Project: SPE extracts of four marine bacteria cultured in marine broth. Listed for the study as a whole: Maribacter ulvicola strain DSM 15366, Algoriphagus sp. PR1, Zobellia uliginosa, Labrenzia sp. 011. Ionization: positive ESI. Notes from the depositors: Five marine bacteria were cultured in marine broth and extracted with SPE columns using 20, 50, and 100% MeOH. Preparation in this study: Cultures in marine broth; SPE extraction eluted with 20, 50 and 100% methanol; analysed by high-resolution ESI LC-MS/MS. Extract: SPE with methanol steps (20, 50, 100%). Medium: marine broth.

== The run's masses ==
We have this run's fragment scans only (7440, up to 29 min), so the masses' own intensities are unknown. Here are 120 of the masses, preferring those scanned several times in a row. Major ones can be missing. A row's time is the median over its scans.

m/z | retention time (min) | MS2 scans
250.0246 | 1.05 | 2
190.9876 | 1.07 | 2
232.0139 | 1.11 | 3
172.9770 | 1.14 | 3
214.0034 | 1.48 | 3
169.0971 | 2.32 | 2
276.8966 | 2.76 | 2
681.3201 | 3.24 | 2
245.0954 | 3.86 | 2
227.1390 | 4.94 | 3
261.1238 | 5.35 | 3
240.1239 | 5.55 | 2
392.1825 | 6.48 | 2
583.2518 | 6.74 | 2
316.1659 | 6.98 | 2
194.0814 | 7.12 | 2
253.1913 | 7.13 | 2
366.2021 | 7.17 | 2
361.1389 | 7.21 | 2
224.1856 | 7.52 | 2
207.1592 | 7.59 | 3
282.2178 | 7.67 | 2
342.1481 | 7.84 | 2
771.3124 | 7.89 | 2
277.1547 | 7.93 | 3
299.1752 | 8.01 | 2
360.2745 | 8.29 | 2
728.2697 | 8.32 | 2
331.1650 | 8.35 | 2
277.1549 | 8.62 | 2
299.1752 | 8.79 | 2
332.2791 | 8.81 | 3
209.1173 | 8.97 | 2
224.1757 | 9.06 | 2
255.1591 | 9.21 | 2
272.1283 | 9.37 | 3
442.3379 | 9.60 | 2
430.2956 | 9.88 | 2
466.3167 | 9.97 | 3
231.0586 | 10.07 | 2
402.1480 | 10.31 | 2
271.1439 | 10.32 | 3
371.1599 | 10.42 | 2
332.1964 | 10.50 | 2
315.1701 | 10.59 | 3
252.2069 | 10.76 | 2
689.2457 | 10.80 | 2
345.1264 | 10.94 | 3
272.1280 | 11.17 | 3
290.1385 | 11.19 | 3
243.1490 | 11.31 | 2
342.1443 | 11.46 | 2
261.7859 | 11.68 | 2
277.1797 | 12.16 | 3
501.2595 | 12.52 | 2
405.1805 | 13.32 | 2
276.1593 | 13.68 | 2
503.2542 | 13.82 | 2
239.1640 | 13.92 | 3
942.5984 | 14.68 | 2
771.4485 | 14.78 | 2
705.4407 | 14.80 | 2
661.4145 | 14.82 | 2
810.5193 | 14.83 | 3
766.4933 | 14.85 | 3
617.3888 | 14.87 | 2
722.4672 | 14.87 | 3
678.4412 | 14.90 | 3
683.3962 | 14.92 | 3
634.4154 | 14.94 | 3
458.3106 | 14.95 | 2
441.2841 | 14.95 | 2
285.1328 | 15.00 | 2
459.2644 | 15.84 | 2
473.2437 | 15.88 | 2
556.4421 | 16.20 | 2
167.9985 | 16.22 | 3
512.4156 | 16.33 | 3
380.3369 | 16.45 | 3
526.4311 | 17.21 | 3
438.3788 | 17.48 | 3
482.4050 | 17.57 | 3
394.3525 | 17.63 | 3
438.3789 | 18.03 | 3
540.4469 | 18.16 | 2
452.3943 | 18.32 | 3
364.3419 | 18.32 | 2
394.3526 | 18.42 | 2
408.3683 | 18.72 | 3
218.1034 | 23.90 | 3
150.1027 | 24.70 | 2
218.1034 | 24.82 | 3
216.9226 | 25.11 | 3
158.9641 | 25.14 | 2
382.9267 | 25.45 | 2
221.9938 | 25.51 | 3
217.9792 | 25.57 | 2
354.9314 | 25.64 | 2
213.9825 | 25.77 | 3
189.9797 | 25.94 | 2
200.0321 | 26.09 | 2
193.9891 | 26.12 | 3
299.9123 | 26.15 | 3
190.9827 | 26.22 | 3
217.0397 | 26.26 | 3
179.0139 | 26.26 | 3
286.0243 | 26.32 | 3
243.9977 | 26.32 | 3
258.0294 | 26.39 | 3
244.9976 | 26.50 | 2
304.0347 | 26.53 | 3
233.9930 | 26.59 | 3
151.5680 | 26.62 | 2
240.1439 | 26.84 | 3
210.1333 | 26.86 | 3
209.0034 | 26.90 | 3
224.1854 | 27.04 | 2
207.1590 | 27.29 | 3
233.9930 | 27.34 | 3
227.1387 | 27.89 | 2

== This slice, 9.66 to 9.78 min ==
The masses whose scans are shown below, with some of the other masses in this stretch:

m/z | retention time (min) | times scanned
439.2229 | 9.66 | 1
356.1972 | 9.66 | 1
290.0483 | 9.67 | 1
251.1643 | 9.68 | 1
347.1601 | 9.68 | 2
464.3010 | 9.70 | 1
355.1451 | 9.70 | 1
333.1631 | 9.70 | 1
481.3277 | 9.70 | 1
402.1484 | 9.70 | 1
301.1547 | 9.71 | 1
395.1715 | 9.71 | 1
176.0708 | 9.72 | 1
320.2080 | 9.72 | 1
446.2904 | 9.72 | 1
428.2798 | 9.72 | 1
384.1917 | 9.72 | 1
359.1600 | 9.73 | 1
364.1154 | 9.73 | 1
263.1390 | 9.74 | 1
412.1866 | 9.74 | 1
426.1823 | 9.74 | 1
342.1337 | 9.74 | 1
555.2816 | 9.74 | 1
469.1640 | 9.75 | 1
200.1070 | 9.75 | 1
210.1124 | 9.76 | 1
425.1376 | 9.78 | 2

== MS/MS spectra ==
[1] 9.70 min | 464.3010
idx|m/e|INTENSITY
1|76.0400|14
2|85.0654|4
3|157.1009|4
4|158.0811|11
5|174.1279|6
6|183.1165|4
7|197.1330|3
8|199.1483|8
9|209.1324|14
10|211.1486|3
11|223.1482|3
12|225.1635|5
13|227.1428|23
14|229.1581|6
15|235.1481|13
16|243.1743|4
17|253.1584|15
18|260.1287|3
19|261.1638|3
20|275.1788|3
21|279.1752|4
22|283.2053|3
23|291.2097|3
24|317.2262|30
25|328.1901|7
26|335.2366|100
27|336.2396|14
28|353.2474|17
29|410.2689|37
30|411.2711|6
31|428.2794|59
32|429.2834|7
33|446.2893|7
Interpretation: Ion formula C26H42NO6+; adduct and structure open. Confidence 1.00.
Fragment ions: 76.0400 = C2H6NO2+ | 158.0811 = C7H12NO3+ | 174.1279 = C12H16N+ | 183.1165 = C14H15+ | 199.1483 = C15H19+ | 209.1324 = C16H17+ | 225.1635 = C17H21+ | 227.1428 = C16H19O+ | 229.1581 = C16H21O+ | 235.1481 = C18H19+ | 253.1584 = C18H21O+ | 317.2262 = C24H29+ | 335.2366 = C24H31O+ | 353.2474 = C24H33O2+ | 410.2689 = C26H36NO3+ | 428.2794 = C26H38NO4+ | 446.2893 = C26H40NO5+

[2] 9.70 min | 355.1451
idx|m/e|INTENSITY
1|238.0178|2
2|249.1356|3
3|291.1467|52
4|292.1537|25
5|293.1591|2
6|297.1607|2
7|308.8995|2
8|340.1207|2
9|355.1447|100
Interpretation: Ion formula probably C18H24N2NaO2S+. This ion alone may not settle the call. Confidence 0.85.
Fragment ions: 249.1356 = C15H18N2Na+ | 291.1467 = C17H20N2NaO+ | 292.1537 = C17H21N2NaO+• | 355.1447 = C18H24N2NaO2S+ precursor

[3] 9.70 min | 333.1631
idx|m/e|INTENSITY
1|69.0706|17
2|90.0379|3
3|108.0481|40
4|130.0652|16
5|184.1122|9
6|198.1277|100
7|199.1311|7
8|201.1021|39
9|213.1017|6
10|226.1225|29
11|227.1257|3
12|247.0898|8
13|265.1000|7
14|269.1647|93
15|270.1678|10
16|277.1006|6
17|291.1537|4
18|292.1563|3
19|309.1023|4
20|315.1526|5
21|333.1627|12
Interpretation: Ion formula probably C18H25N2O2S+. Confidence 0.87.
Fragment ions: 69.0706 = C5H9+ | 108.0481 = C3H10NOS+ | 130.0652 = C9H8N+ | 184.1122 = C13H14N+ | 198.1277 = C14H16N+ | 201.1021 = C12H13N2O+ | 213.1017 = C13H13N2O+ | 226.1225 = C15H16NO+ | 247.0898 = C13H15N2OS+ | 265.1000 = C13H17N2O2S+ | 269.1647 = C17H21N2O+ | 277.1006 = C14H17N2O2S+ | 315.1526 = C18H23N2OS+ | 333.1627 = C18H25N2O2S+ precursor

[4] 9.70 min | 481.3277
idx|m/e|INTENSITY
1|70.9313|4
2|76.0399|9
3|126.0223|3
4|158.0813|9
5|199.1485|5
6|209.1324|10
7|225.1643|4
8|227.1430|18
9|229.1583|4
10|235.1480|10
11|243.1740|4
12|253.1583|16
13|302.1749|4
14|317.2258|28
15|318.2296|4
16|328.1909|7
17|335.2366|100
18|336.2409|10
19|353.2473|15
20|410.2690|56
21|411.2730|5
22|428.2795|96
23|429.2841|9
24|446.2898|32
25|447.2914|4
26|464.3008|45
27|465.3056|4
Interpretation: Tentatively 7-oxo-glycodeoxycholate, CC(CCC(=O)NCC(=O)O)C1CCC2C3C(=O)CC4CC(O)CCC4(C)C3CC(O)C12C (C26H41NO6, [M+NH4]+). Confidence 0.60. Likely class: Steroids and steroid derivatives.
Ranked candidates for C26H41NO6 [M+NH4]+: 7-oxo-glycodeoxycholate, CC(CCC(=O)NCC(=O)O)C1CCC2C3C(=O)CC4CC(O)CCC4(C)C3CC(O)C12C (0.60) | something else (0.40)
Fragment ions: 76.0399 = C2H6NO2+ | 158.0813 = C7H12NO3+ | 199.1485 = C15H19+ | 209.1324 = C16H17+ | 227.1430 = C16H19O+ | 235.1480 = C18H19+ | 253.1583 = C18H21O+ | 317.2258 = C24H29+ | 335.2366 = C24H31O+ | 353.2473 = C24H33O2+ | 410.2690 = C26H36NO3+ | 428.2795 = C26H38NO4+ | 446.2898 = C26H40NO5+ | 464.3008 = C26H42NO6+

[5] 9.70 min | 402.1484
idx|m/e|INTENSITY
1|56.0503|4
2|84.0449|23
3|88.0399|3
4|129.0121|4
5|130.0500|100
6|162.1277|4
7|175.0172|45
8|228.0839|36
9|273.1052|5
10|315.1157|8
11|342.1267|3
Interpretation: Ranked ion formulas (unconfirmed): C20H24N3O4S+ 0.75. If right, neutral C20H23N3O4S, [M+H]+. Assuming C20H24N3O4S+: fragments: 315.1157 C17H19N2O2S+, 273.1052 C15H17N2OS+, 228.0839 C14H14NS+, 162.1277 C11H16N+, 130.0500 C5H8NO3+, 129.0121 C4H5N2OS+, 84.0449 C4H6NO+.

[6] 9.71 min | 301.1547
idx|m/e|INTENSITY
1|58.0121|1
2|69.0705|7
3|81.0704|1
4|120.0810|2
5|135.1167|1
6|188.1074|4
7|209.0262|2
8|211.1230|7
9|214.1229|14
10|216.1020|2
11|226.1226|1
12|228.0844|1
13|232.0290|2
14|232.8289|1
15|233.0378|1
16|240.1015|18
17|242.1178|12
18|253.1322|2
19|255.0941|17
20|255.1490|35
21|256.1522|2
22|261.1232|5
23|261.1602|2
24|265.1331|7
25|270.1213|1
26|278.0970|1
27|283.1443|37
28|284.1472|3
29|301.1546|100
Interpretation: C17H21N2O3+; most likely C17H20N2O3 as [M+H]+. No structure assigned. Confidence 0.84.
Fragment ions: 69.0705 = C5H9+ | 120.0810 = C8H10N+ | 188.1074 = C12H14NO+ | 211.1230 = C14H15N2+ | 214.1229 = C14H16NO+ | 216.1020 = C13H14NO2+ | 240.1015 = C15H14NO2+ | 242.1178 = C15H16NO2+ | 253.1322 = C16H17N2O+ | 255.1490 = C16H19N2O+ | 261.1232 = C14H17N2O3+ | 265.1331 = C17H17N2O+ | 283.1443 = C17H19N2O2+ | 301.1546 = C17H21N2O3+ precursor

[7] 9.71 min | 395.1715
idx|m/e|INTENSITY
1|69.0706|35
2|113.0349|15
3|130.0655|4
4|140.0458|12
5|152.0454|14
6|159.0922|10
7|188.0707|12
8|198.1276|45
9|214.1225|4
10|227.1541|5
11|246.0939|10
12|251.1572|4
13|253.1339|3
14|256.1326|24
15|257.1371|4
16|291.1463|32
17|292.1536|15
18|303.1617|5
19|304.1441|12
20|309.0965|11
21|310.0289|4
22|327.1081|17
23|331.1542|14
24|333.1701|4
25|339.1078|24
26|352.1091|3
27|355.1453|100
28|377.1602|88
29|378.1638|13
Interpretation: Ion formula probably C21H23N4O4+. Confidence 0.65.
Ranked candidates for C21H22N4O4 [M+H]+: MSX-2, C#CCn1c(=O)c2c(nc(C=Cc3cccc(OC)c3)n2C)n(CCCO)c1=O (0.20) | something else (0.80)
Fragment ions: 69.0706 = C5H9+ | 113.0349 = C4H5N2O2+ | 130.0655 = C9H8N+ | 140.0458 = C5H6N3O2+ | 152.0454 = C6H6N3O2+ | 159.0922 = C10H11N2+ | 188.0707 = C11H10NO2+ | 198.1276 = C14H16N+ | 227.1541 = C15H19N2+ | 256.1326 = C16H18NO2+ | 303.1617 = C19H19N4+ | 304.1441 = C19H18N3O+ | 309.0965 = C16H13N4O3+ | 327.1081 = C16H15N4O4+ | 331.1542 = C20H19N4O+ | 333.1701 = C20H21N4O+ | 339.1078 = C17H15N4O4+ | 377.1602 = C21H21N4O3+

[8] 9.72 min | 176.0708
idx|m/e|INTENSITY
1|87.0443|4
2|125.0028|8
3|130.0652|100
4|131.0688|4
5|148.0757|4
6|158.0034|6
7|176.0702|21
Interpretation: Tentatively Indole-3-acetic acid, O=C(O)Cc1c[nH]c2ccccc12 (C10H9NO2, [M+H]+). Confidence 0.59. Likely class: Indoles and derivatives.
Ranked candidates for C10H9NO2 [M+H]+: Indole-3-acetic acid, O=C(O)Cc1c[nH]c2ccccc12 (0.59) | 1H-indol-3-ylmethyl formate, O=COCc1c[nH]c2ccccc12 (0.04) | something else (0.37)
Fragment ions: 130.0652 = C9H8N+ | 148.0757 = C9H10NO+ | 176.0702 = C10H10NO2+ precursor

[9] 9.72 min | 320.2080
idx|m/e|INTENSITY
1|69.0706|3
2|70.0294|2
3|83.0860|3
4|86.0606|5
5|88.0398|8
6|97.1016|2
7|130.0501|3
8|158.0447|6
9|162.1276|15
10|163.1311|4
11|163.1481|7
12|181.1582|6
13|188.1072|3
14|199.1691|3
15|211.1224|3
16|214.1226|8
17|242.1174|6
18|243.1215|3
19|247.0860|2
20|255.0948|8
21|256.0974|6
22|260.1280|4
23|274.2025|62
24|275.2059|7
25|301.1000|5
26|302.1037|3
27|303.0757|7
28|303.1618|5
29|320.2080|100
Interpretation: Mass differences fit CH2O2 to 274.2025. Ranked ion formulas (unconfirmed): C15H30NO6+ 0.53. If right, neutral C15H29NO6, [M+H]+. Assuming C15H30NO6+: fragment formulas: 274.2025 C14H28NO4+, 199.1691 C12H23O2+, 188.1072 C12H14NO+, 181.1582 C12H21O+, 163.1481 C12H19+, 162.1276 C11H16N+, 158.0447 C6H8NO4+, 130.0501 C5H8NO3+, 88.0398 C3H6NO2+, 86.0606 C4H8NO+, 83.0860 C6H11+, 69.0706 C5H9+.

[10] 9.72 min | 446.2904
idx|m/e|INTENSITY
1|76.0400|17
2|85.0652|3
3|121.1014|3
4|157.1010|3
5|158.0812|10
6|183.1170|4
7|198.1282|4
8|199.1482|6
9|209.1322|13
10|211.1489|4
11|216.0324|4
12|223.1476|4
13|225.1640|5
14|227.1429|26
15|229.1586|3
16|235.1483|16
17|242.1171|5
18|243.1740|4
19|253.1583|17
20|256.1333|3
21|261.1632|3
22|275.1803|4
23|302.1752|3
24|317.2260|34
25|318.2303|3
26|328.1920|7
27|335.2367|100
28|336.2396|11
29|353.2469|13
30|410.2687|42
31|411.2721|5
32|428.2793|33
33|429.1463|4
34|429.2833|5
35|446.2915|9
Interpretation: Elutes with scan 4, and the two masses fit one molecule, C26H41NO6, as [M+NH4]+ there and [M+H-H2O]+ here. The ion is then C26H40NO5+.
Fragment ions: 76.0400 = C2H6NO2+ | 158.0812 = C7H12NO3+ | 183.1170 = C14H15+ | 198.1282 = C14H16N+ | 199.1482 = C15H19+ | 209.1322 = C16H17+ | 211.1489 = C16H19+ | 225.1640 = C17H21+ | 227.1429 = C16H19O+ | 235.1483 = C18H19+ | 242.1171 = C15H16NO2+ | 243.1740 = C17H23O+ | 253.1583 = C18H21O+ | 317.2260 = C24H29+ | 328.1920 = C20H26NO3+ | 335.2367 = C24H31O+ | 353.2469 = C24H33O2+ | 410.2687 = C26H36NO3+ | 428.2793 = C26H38NO4+ | 446.2915 = C26H40NO5+ precursor

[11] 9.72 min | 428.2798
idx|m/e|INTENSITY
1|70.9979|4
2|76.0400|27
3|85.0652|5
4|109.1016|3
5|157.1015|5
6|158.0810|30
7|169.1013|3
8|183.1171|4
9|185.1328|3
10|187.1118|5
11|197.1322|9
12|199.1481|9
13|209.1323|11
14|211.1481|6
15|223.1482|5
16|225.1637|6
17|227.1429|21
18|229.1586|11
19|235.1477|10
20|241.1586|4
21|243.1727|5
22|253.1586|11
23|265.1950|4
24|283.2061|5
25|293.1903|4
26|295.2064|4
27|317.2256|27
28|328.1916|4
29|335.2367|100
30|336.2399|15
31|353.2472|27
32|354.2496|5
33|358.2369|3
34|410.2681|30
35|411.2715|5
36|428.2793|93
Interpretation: Appears at about the same time as scan 4, and the two masses fit one molecule, C26H41NO6, as [M+NH4]+ there and [M+H-2H2O]+ here. So this ion is probably C26H38NO4+.
Fragment ions: 76.0400 = C2H6NO2+ | 85.0652 = C5H9O+ | 157.1015 = C12H13+ | 158.0810 = C7H12NO3+ | 183.1171 = C14H15+ | 187.1118 = C13H15O+ | 197.1322 = C15H17+ | 199.1481 = C15H19+ | 209.1323 = C16H17+ | 211.1481 = C16H19+ | 223.1482 = C17H19+ | 225.1637 = C17H21+ | 227.1429 = C16H19O+ | 229.1586 = C16H21O+ | 235.1477 = C18H19+ | 253.1586 = C18H21O+ | 283.2061 = C20H27O+ | 293.1903 = C21H25O+ | 317.2256 = C24H29+ | 335.2367 = C24H31O+ | 353.2472 = C24H33O2+ | 410.2681 = C26H36NO3+ | 428.2793 = C26H38NO4+ precursor

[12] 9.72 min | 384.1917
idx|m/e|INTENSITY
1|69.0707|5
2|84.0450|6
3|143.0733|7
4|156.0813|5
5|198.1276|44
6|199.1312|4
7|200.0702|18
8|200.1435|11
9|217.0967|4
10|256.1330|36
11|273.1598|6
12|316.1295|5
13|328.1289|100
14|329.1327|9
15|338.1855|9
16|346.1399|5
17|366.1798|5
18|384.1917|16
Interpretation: C21H26N3O4+; most likely C21H25N3O4 as [M+H]+. No structure assigned. Confidence 0.98.
Ranked candidates for C21H25N3O4 [M+H]+: CC(C)=CCc1cccc2c(CC(NC(=O)C3CCC(=O)N3)C(=O)O)c[nH]c12 (in silico) (0.13) | something else (0.87)
Fragment ions: 69.0707 = C5H9+ | 84.0450 = C4H6NO+ | 156.0813 = C11H10N+ | 198.1276 = C14H16N+ | 200.0702 = C12H10NO2+ | 200.1435 = C14H18N+ | 217.0967 = C12H13N2O2+ | 256.1330 = C16H18NO2+ | 273.1598 = C16H21N2O2+ | 316.1295 = C16H18N3O4+ | 328.1289 = C17H18N3O4+ | 338.1855 = C20H24N3O2+ | 366.1798 = C21H24N3O3+ | 384.1917 = C21H26N3O4+ precursor

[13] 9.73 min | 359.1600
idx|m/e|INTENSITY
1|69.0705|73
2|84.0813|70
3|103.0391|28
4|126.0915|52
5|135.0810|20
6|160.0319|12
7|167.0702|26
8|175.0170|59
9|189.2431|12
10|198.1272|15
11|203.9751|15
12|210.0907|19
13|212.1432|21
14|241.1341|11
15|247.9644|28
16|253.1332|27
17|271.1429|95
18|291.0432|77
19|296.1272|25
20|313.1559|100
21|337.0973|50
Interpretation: Ion formula probably C19H23N2O5+. Confidence 0.81.
Fragment ions: 69.0705 = C5H9+ | 84.0813 = C5H10N+ | 103.0391 = C4H7O3+ | 126.0915 = C7H12NO+ | 135.0810 = C9H11O+ | 167.0702 = C9H11O3+ | 198.1272 = C14H16N+ | 210.0907 = C14H12NO+ | 212.1432 = C15H18N+ | 241.1341 = C15H17N2O+ | 253.1332 = C16H17N2O+ | 271.1429 = C16H19N2O2+ | 296.1272 = C18H18NO3+ | 313.1559 = C18H21N2O3+

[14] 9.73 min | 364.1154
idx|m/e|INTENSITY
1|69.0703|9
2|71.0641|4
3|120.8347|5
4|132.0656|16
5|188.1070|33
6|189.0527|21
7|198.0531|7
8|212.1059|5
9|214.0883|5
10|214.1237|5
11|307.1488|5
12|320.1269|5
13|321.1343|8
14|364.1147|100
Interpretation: C19H19NNaO5+; most likely C19H19NO5 as [M+Na]+. No structure assigned. This ion alone may not settle the call. Confidence 0.86.
Fragment ions: 69.0703 = C5H9+ | 132.0656 = C5H10NO3+ | 188.1070 = C12H14NO+ | 189.0527 = C9H10NaO3+ | 198.0531 = C10H9NNaO2+ | 212.1059 = C14H14NO+ | 214.1237 = C14H16NO+ | 320.1269 = C18H19NNaO3+ | 364.1147 = C19H19NNaO5+ precursor

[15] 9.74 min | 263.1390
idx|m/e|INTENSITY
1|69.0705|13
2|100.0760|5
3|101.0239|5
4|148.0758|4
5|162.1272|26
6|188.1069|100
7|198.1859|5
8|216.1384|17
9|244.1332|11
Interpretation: C14H19N2O3+; most likely C14H18N2O3 as [M+H]+. No structure assigned. Confidence 0.83.
Ranked candidates for C14H18N2O3 [M+H]+: 2-[(4-piperidin-1-ylbenzoyl)amino]acetic acid, O=C(O)CNC(=O)c1ccc(N2CCCCC2)cc1 (in silico) (0.14) | O=C(O)CNC(=O)c1cccc(N2CCCCC2)c1 (in silico) (0.03) | something else (0.83)
Fragment ions: 69.0705 = C5H9+ | 100.0760 = C5H10NO+ | 101.0239 = C4H5O3+ | 148.0758 = C9H10NO+ | 162.1272 = C11H16N+ | 188.1069 = C12H14NO+

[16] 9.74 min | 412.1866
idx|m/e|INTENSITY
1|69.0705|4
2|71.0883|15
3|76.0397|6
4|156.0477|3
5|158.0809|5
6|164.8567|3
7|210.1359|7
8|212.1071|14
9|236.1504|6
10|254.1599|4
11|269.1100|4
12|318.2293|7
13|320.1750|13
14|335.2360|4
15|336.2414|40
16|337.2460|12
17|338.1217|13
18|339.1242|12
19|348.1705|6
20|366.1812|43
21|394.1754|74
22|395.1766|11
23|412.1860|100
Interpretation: Ion formula C22H26N3O5+; adduct and structure open. Confidence 0.95.
Ranked candidates for C22H25N3O5 [M+H]+: 12,13-dihydroxyfumitremorgin C, COc1ccc2c3c([nH]c2c1)C(C=C(C)C)N1C(=O)C2CCCN2C(=O)C1(O)C3O (0.17) | something else (0.83)
Fragment ions: 69.0705 = C5H9+ | 76.0397 = C2H6NO2+ | 158.0809 = C7H12NO3+ | 212.1071 = C14H14NO+ | 320.1750 = C20H22N3O+ | 339.1242 = C20H19O5+ | 348.1705 = C21H22N3O2+ | 366.1812 = C21H24N3O3+ | 394.1754 = C22H24N3O4+ | 412.1860 = C22H26N3O5+ precursor

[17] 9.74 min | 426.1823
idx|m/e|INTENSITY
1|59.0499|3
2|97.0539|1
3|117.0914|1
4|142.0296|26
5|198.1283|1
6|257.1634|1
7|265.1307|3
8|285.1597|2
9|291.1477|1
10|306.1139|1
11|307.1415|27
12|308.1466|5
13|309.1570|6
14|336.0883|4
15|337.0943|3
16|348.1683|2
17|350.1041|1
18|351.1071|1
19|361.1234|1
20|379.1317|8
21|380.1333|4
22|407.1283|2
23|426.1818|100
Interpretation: Ion formula probably C21H29N3NaO3S+. Confidence 0.58.
Fragment ions: 59.0499 = C3H7O+ | 117.0914 = C6H13O2+ | 265.1307 = C15H18N2NaO+ | 307.1415 = C17H20N2NaO2+ | 309.1570 = C17H22N2NaO2+ | 348.1683 = C19H23N3NaO2+ | 426.1818 = C21H29N3NaO3S+ precursor

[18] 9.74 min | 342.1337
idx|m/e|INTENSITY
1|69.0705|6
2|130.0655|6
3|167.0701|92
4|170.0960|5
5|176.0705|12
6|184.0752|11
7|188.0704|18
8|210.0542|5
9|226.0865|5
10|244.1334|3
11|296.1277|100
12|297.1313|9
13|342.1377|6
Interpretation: Comes out with scan 14, and together they fit one molecule, C19H19NO5, as [M+Na]+ there and [M+H]+ here. That would make the ion C19H20NO5+.
Fragment ions: 69.0705 = C5H9+ | 130.0655 = C9H8N+ | 167.0701 = C9H11O3+ | 170.0960 = C12H12N+ | 176.0705 = C10H10NO2+ | 184.0752 = C12H10NO+ | 188.0704 = C11H10NO2+ | 210.0542 = C13H8NO2+ | 226.0865 = C14H12NO2+ | 296.1277 = C18H18NO3+

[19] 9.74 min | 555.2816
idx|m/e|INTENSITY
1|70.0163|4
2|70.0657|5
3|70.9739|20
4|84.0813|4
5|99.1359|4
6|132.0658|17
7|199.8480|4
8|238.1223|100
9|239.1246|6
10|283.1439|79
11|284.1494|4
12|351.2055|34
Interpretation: Fragments with one fitting formula: 132.0658 C5H10NO3+, 70.0657 C4H8N+.

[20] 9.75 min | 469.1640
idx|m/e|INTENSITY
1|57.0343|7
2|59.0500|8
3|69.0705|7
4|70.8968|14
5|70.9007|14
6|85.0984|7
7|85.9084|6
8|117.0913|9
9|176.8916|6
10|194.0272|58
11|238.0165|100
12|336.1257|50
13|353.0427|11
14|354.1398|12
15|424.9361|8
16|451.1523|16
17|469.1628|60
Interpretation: Mass differences fit H2O to 451.1523. Fragments with one fitting formula: 117.0913 C6H13O2+, 69.0705 C5H9+, 59.0500 C3H7O+, 57.0343 C3H5O+. Ranked ion formulas (unconfirmed): C21H29N2O8S+ 0.48.

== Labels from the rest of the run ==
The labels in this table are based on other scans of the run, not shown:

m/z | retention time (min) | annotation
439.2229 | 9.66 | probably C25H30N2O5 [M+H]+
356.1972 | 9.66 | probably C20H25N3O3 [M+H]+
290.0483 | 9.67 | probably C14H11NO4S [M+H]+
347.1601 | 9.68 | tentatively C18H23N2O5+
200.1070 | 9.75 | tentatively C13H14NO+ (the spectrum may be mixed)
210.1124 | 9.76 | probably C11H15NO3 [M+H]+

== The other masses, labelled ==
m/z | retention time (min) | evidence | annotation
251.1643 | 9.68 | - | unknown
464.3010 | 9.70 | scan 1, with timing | probably [M+H]+ of the molecule that gives 481.3277 (tentatively 7-oxo-glycodeoxycholate)
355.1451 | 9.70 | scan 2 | tentatively C18H24N2NaO2S+
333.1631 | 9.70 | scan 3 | tentatively C18H25N2O2S+
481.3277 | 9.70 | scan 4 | tentatively 7-oxo-glycodeoxycholate, C26H41NO6 [M+NH4]+
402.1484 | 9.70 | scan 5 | unknown
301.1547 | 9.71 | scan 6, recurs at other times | probably C17H20N2O3 [M+H]+ (perhaps background, or a peak's tail)
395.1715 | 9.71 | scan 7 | tentatively C21H23N4O4+
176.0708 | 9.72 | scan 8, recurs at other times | tentatively Indole-3-acetic acid, C10H9NO2 [M+H]+ (perhaps background, or a peak's tail)
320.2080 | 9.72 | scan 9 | unknown
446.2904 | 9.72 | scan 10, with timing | probably [M+H-H2O]+ of the molecule that gives 481.3277 (tentatively 7-oxo-glycodeoxycholate)
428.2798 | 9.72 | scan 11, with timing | probably [M+H-2H2O]+ of the molecule that gives 481.3277 (tentatively 7-oxo-glycodeoxycholate)
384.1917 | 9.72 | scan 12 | probably C21H25N3O4 [M+H]+
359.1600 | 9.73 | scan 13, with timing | probably [M+NH4]+ of the molecule that gives 342.1337 (C19H19NO5)
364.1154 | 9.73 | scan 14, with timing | probably [M+Na]+ of the molecule that gives 342.1337 (C19H19NO5)
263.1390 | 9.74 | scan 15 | probably C14H18N2O3 [M+H]+
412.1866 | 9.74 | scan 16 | C22H26N3O5+
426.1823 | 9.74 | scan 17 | tentatively C21H29N3NaO3S+
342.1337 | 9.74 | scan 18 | probably C19H19NO5 [M+H]+
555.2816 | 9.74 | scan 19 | unknown
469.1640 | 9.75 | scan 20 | unknown
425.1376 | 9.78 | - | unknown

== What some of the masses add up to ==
- At 9.70 min, 4 masses probably come from one molecule, tentatively 7-oxo-glycodeoxycholate (C26H41NO6): 481.3277 [M+NH4]+, 464.3010 [M+H]+, 446.2904 [M+H-H2O]+ and 428.2798 [M+H-2H2O]+.
- At 9.74 min, 3 masses probably come from one molecule, C19H19NO5: 342.1337 [M+H]+, 364.1154 [M+Na]+ and 359.1600 [M+NH4]+.